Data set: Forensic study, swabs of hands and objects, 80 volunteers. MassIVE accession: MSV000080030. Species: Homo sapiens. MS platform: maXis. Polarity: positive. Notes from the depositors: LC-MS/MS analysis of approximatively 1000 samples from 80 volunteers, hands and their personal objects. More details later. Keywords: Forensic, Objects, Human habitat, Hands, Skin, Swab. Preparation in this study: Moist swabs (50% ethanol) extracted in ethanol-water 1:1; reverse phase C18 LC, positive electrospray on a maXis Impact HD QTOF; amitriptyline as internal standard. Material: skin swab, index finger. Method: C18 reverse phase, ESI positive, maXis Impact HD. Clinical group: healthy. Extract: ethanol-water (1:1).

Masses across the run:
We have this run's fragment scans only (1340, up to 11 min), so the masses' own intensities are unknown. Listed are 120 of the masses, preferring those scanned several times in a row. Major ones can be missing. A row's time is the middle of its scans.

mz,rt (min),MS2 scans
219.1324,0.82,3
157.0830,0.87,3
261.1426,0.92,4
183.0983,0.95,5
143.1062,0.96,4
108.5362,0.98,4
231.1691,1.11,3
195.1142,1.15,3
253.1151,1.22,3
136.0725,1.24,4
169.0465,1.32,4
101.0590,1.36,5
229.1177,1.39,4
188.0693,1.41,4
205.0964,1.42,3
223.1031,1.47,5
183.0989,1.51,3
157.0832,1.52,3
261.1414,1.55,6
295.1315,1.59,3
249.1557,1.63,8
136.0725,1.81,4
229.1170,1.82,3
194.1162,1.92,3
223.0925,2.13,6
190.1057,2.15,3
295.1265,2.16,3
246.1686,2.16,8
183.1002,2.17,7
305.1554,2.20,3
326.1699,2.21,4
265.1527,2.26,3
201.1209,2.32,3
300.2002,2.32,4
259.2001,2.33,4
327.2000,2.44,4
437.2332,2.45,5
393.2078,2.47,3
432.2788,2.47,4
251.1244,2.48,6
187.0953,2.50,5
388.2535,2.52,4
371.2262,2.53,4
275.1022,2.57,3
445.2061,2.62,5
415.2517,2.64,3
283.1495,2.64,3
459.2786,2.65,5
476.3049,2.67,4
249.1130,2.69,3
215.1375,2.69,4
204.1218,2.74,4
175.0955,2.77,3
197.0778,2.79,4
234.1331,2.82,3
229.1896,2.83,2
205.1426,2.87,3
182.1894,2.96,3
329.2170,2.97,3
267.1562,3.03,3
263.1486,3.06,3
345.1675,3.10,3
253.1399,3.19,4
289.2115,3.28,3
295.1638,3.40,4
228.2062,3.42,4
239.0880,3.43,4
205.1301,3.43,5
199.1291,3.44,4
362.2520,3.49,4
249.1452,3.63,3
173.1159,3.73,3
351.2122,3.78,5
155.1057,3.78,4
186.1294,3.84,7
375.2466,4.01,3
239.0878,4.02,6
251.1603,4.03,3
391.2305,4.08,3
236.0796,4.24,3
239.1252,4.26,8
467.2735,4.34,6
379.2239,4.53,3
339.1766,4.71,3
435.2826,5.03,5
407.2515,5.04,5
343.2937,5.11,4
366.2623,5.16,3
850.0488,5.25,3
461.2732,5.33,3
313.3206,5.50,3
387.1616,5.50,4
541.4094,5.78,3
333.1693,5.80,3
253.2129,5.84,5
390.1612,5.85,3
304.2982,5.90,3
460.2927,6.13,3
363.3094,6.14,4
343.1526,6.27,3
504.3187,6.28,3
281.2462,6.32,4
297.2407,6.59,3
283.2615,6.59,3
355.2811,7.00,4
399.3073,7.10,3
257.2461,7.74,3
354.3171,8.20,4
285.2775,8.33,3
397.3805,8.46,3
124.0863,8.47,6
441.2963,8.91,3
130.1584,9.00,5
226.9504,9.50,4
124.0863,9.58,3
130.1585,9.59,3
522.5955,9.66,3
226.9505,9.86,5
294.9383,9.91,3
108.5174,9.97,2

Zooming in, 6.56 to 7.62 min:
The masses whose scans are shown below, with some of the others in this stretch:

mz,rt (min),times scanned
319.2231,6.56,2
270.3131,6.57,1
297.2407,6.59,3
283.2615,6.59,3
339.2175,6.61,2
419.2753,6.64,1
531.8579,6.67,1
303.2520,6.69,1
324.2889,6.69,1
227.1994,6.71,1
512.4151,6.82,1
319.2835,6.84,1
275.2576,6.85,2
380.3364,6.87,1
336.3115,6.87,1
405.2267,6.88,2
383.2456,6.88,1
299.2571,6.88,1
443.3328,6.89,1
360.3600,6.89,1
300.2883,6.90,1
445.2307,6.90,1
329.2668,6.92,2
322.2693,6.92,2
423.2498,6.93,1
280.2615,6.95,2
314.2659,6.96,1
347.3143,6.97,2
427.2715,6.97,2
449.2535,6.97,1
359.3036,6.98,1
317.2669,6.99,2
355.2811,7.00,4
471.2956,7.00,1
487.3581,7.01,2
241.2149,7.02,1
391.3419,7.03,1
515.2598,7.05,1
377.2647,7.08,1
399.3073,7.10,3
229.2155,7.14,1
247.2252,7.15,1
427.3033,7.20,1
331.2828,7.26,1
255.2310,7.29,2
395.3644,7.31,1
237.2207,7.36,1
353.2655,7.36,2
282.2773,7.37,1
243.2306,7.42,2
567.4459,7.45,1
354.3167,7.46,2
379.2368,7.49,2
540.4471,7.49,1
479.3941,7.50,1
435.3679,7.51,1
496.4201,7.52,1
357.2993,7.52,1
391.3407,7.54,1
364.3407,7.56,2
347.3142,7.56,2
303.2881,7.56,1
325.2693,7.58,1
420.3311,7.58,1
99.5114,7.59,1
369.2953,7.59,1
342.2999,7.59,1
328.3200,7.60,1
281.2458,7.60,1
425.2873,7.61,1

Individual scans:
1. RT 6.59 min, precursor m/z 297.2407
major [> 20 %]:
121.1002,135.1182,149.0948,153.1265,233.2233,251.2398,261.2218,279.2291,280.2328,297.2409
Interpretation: Composition C18H33O3+; not identified further.

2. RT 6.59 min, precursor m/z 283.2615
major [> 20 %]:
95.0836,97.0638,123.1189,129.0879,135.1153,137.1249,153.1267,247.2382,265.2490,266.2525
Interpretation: Composition C18H35O2+; not identified further. Much of the strong signal is not assigned to this ion.

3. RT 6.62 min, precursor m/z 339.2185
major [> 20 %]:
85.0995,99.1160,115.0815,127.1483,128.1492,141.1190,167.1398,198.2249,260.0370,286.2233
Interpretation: Fragments with one fitting formula: 127.1483 C9H19+, 99.1160 C7H15+.

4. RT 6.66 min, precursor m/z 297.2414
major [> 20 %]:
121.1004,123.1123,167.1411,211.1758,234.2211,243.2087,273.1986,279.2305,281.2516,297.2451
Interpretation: Composition C18H33O3+; not identified further. Much of the strong signal is not assigned to this ion.

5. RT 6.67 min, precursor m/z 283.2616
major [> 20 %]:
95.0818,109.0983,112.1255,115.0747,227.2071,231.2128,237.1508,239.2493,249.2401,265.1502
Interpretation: Best ion formula, uncertain: C18H35O2+. Much of the strong signal is not assigned to this ion.

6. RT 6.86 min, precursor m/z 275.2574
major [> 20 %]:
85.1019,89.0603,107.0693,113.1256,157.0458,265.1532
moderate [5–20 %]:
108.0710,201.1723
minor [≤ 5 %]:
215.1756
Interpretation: Likely formula C16H34O3 ([M+H]+, ion C16H35O3+). A better scan would help confirm this.
Peak formulas, by exact mass:
  85.1019 = C6H13+
  107.0693 = C4H11O3+
Ranked candidates for C16H34O3 [M+H]+:
  2-(2-dodecoxyethoxy)ethanol, CCCCCCCCCCCCOCCOCCO (0.27)
  other (0.73)

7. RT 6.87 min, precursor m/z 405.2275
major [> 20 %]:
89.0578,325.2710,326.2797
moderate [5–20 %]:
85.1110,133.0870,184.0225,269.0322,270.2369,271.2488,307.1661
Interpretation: Best ion formula, uncertain: C18H38NaO6S+.

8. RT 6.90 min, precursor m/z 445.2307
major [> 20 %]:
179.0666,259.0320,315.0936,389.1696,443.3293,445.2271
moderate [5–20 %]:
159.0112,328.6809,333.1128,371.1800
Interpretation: Mass differences fit C4H8 to 389.1696.

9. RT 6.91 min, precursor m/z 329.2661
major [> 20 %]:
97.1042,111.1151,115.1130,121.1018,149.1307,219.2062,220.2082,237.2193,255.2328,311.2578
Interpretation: Tentatively the lipid MG 16:1 (C19H36O4, [M+H]+). Much of the strong signal is not assigned to this ion.

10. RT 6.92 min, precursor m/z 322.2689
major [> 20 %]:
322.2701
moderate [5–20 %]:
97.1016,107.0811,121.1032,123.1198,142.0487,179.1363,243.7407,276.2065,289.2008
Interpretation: Composition C18H37NNaO2+; not identified further. Another ion of the same compound would help confirm this.

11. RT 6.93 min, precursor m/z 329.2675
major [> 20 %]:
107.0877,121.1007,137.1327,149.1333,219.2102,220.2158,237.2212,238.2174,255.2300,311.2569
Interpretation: Likely the lipid MG 16:1 (C19H36O4, [M+H]+).
Peak formulas, by exact mass:
  121.1007 = C9H13+
  137.1327 = C10H17+
  219.2102 = C16H27+
  237.2212 = C16H29O+ (loss of C3H8O3)
  255.2300 = C16H31O2+ (loss of C3H6O2)
  311.2569 = C19H35O3+ (loss of H2O)

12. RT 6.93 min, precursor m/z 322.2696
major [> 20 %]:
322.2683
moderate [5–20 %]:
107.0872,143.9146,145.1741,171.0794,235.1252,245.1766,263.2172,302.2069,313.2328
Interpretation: Best ion formula, uncertain: C18H37NNaO2+. Another ion of the same compound would help confirm this.

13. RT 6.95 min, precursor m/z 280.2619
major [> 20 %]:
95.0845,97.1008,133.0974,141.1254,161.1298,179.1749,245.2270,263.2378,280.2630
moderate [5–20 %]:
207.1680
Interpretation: Tentatively the lipid FA 18:2 amide (C18H33NO, [M+H]+). Much of the strong signal is not assigned to this ion.

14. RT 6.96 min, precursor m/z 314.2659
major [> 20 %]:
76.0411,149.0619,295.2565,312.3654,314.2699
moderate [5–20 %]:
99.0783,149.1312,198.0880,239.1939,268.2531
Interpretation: Best ion formula, uncertain: C18H36NO3+. A better scan would help confirm this. Much of the strong signal is not assigned to this ion.

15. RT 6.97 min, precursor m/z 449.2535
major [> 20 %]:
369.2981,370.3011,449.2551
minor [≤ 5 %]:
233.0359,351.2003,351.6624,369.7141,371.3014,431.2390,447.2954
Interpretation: Likely 2-[2-(2-tetradecoxyethoxy)ethoxy]ethyl hydrogen sulfate, CCCCCCCCCCCCCCOCCOCCOCCOS(=O)(=O)O or a close isomer (C20H42O7S, [M+Na]+).
Peak formulas, by exact mass:
  369.2981 = C20H42NaO4+ (loss of SO3)
  449.2551 = C20H42NaO7S+ precursor

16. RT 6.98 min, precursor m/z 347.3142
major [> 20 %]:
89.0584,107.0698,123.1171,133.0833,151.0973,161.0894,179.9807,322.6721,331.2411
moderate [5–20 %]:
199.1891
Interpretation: Fragments with one fitting formula: 123.1171 C9H15+, 107.0698 C4H11O3+, 89.0584 C4H9O2+.

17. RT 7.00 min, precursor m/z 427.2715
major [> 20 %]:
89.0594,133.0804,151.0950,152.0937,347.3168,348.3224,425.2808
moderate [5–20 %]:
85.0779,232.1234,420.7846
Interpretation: Elutes with scan 15, and the two masses fit one molecule, C20H42O7S, as [M+Na]+ there and [M+H]+ here. [M+H]+ of C20H42O7S; a weak lead is 2-[2-(2-tetradecoxyethoxy)ethoxy]ethyl hydrogen sulfate, CCCCCCCCCCCCCCOCCOCCOCCOS(=O)(=O)O or something close to it. Much of the strong signal is not assigned to this ion.

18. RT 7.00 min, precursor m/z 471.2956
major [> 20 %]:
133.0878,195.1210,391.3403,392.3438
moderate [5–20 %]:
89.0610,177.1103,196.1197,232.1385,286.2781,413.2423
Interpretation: Best ion formula, uncertain: C22H47O8S+. A better scan would help confirm this.
Peak formulas, by exact mass:
  391.3403 = C22H47O5+ (loss of SO3)

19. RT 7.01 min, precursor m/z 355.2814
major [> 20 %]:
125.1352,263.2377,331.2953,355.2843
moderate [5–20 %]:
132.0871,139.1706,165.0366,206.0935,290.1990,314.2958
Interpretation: Best ion formula, uncertain: C21H39O4+. A better scan would help confirm this. Much of the strong signal is not assigned to this ion.

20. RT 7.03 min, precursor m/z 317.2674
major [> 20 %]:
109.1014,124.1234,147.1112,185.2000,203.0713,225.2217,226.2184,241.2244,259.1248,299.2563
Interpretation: Composition C18H37O4+; not identified further. Much of the strong signal is not assigned to this ion.

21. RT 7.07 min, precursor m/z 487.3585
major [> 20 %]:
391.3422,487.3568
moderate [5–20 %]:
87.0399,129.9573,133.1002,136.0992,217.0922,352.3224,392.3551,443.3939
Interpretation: Composition C25H52NaO7+; not identified further. Another ion of the same compound would help confirm this.

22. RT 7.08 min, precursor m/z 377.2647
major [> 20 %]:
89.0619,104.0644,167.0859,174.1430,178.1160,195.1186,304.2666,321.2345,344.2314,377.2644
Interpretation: Best ion formula, uncertain: C21H38NaO4+. Another ion of the same compound would help confirm this. Much of the strong signal is not assigned to this ion.

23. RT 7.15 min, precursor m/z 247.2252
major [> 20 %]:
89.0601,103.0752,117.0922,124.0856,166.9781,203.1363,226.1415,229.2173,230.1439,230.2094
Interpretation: Best ion formula, uncertain: C14H31O3+. Another ion of the same compound would help confirm this. Much of the strong signal is not assigned to this ion.

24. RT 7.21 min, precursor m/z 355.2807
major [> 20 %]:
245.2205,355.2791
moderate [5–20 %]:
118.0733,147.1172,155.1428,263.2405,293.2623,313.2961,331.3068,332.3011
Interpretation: Fragments with one fitting formula: 147.1172 C11H15+.

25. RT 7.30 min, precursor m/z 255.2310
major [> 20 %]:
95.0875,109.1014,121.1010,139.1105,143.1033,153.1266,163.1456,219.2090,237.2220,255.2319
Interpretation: Composition C16H31O2+; not identified further.
Peak formulas, by exact mass:
  109.1014 = C8H13+
  121.1010 = C9H13+
  139.1105 = C9H15O+
  153.1266 = C10H17O+
  219.2090 = C16H27+ (loss of 2 H2O)
  237.2220 = C16H29O+ (loss of H2O)
  255.2319 = C16H31O2+ precursor

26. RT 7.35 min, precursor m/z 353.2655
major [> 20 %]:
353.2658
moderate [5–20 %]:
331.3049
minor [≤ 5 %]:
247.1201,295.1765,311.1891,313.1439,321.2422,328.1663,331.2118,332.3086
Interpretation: Composition C19H38NaO4+; not identified further. Another ion of the same compound would help confirm this.

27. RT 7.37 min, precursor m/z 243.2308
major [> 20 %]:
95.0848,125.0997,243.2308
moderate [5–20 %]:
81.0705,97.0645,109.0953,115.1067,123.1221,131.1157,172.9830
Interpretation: Likely formula C15H30O2 ([M+H]+, ion C15H31O2+). Much of the strong signal is not assigned to this ion.

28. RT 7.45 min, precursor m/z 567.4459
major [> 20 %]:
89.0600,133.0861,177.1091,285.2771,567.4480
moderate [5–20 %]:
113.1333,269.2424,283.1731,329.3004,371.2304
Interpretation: Fragments with one fitting formula: 133.0861 C6H13O3+, 113.1333 C8H17+, 89.0600 C4H9O2+.

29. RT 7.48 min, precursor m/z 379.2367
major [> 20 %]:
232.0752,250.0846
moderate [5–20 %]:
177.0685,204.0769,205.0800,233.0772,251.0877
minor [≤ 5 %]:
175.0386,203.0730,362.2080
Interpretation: Tentatively Octocrylene, CCCCC(CC)COC(=O)C(C#N)=C(c1ccccc1)c1ccccc1 (C24H27NO2, [M+NH4]+). A better scan would help confirm this.
Peak formulas, by exact mass:
  177.0685 = C14H9+
  250.0846 = C16H12NO2+
  362.2080 = C24H28NO2+ (loss of NH3)
Ranked candidates for C24H27NO2 [M+NH4]+:
  Octocrylene, CCCCC(CC)COC(=O)C(C#N)=C(c1ccccc1)c1ccccc1 (0.58)
  other (0.42)

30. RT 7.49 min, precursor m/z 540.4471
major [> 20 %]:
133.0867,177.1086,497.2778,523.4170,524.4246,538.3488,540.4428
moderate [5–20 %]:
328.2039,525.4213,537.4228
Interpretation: Best ion formula, uncertain: C28H62NO8+. A better scan would help confirm this.

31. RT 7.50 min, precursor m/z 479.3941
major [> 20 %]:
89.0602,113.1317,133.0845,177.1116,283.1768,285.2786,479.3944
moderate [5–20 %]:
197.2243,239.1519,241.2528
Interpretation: Likely formula C26H54O7 ([M+H]+, ion C26H55O7+).

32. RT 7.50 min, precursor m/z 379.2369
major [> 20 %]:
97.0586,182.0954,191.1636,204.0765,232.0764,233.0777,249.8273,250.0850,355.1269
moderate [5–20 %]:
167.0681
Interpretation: Tentatively Octocrylene, CCCCC(CC)COC(=O)C(C#N)=C(c1ccccc1)c1ccccc1 (C24H27NO2, [M+NH4]+). Much of the strong signal is not assigned to this ion.

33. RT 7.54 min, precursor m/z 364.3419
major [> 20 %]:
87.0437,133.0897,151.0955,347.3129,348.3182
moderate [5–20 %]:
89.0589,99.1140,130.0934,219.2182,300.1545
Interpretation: Best ion formula, uncertain: C20H46NO4+. A better scan would help confirm this.
Peak formulas, by exact mass:
  87.0437 = C4H7O2+
  151.0955 = C6H15O4+
  347.3129 = C20H43O4+ (loss of NH3)
Ranked candidates for C20H42O4 [M+NH4]+:
  2-[2-(2-tetradecoxyethoxy)ethoxy]ethanol, CCCCCCCCCCCCCCOCCOCCOCCO (0.28)
  other (0.72)

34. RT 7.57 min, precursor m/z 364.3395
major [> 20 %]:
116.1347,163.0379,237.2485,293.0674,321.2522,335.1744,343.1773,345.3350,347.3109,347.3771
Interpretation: Best ion formula, uncertain: C20H46NO4+. A better scan would help confirm this. Much of the strong signal is not assigned to this ion.

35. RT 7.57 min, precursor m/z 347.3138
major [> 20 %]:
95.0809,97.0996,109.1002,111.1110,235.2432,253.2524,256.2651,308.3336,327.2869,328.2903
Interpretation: Best ion formula, uncertain: C20H43O4+. Much of the strong signal is not assigned to this ion.

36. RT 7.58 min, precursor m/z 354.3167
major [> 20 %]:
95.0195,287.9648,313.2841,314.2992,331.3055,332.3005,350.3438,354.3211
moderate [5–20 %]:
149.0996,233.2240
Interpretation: No confident match or formula.

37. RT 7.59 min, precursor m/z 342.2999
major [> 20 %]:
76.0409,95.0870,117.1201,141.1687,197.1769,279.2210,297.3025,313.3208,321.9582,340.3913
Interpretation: Best ion formula, uncertain: C20H40NO3+. Much of the strong signal is not assigned to this ion.

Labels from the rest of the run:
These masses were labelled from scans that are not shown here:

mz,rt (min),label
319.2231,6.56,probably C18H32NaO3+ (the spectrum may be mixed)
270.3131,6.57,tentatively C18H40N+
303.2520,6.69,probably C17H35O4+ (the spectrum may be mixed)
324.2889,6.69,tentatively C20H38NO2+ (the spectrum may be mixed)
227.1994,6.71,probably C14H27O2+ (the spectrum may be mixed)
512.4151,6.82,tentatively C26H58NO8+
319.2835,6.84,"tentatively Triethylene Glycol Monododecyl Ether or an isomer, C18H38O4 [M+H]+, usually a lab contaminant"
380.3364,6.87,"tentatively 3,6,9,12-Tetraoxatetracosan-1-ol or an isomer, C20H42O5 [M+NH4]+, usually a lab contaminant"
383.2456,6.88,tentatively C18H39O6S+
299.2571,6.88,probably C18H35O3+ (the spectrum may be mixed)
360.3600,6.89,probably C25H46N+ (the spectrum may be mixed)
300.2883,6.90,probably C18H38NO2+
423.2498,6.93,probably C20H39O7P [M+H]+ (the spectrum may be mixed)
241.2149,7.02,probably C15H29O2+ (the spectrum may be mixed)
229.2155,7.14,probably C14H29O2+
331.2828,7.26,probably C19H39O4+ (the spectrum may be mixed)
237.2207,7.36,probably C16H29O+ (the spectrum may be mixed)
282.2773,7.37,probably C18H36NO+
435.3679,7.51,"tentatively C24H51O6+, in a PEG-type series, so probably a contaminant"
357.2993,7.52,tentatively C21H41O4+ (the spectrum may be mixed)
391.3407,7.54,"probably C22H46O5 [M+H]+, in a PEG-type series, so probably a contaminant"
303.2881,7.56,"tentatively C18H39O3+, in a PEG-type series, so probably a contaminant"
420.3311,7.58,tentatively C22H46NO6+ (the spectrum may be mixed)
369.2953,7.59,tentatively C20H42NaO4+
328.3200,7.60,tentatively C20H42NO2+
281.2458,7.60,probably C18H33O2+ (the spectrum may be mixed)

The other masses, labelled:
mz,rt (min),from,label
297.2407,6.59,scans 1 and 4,probably C18H33O3+
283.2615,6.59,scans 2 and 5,probably C18H35O2+ (the spectrum may be mixed)
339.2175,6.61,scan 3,unknown
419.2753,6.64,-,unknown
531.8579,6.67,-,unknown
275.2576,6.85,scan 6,probably C16H34O3 [M+H]+
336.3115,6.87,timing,"probably [M+NH4]+ of the molecule that gives 319.2835 (tentatively Triethylene Glycol Monododecyl Ether or an isomer), usually a lab contaminant"
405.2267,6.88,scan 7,tentatively C18H38NaO6S+
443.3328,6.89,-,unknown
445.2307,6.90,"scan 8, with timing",probably [M+Na]+ of the molecule that gives 423.2498 (C20H39O7P)
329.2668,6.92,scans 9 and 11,"likely MG 16:1, C19H36O4 [M+H]+"
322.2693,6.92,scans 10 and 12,probably C18H37NNaO2+
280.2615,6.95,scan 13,"tentatively FA 18:2 amide, C18H33NO [M+H]+ (the spectrum may be mixed)"
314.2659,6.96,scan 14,tentatively C18H36NO3+ (the spectrum may be mixed)
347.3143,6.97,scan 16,unknown
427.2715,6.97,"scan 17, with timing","probably [M+H]+ of the molecule that gives 449.2535 (C20H42O7S), usually a lab contaminant"
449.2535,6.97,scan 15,"likely 2-[2-(2-tetradecoxyethoxy)ethoxy]ethyl hydrogen sulfate or an isomer, C20H42O7S [M+Na]+, usually a lab contaminant"
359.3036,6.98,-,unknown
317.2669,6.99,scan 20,probably C18H37O4+ (the spectrum may be mixed)
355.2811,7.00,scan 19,tentatively C21H39O4+ (the spectrum may be mixed)
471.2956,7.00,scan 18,tentatively C22H47O8S+
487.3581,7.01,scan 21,probably C25H52NaO7+
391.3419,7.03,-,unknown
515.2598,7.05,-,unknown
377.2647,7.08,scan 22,tentatively C21H38NaO4+ (the spectrum may be mixed)
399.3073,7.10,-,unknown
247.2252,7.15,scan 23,tentatively C14H31O3+ (the spectrum may be mixed)
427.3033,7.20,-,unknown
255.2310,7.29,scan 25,C16H31O2+
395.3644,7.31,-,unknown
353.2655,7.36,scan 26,probably C19H38NaO4+
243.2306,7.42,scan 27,probably C15H30O2 [M+H]+ (the spectrum may be mixed)
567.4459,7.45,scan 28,unknown
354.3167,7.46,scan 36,unknown
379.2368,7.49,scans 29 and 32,"tentatively Octocrylene, C24H27NO2 [M+NH4]+, usually a lab contaminant"
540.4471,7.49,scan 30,tentatively C28H62NO8+
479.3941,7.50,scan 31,"probably C26H54O7 [M+H]+, in a PEG-type series, so probably a contaminant"
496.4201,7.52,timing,"probably [M+NH4]+ of the molecule that gives 479.3941 (C26H54O7), in a PEG-type series, so probably a contaminant"
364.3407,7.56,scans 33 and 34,tentatively C20H46NO4+
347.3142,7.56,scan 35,"tentatively C20H43O4+ (the spectrum may be mixed), in a PEG-type series, so probably a contaminant"
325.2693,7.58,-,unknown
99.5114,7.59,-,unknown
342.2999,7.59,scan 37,tentatively C20H40NO3+ (the spectrum may be mixed)
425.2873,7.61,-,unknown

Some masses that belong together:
- At 6.84 min, 2 masses probably come from one molecule, tentatively Triethylene Glycol Monododecyl Ether or an isomer (C18H38O4), usually a lab contaminant: 319.2835 [M+H]+ and 336.3115 [M+NH4]+.
- At 6.93 min, 2 masses probably come from one molecule, C20H39O7P: 423.2498 [M+H]+ and 445.2307 [M+Na]+.
- At 6.97 min, 2 masses probably come from one molecule, likely 2-[2-(2-tetradecoxyethoxy)ethoxy]ethyl hydrogen sulfate or an isomer (C20H42O7S), usually a lab contaminant: 449.2535 [M+Na]+ and 427.2715 [M+H]+.
- At 7.50 min, 2 masses probably come from one molecule, C26H54O7, in a PEG-type series, so probably a contaminant: 479.3941 [M+H]+ and 496.4201 [M+NH4]+.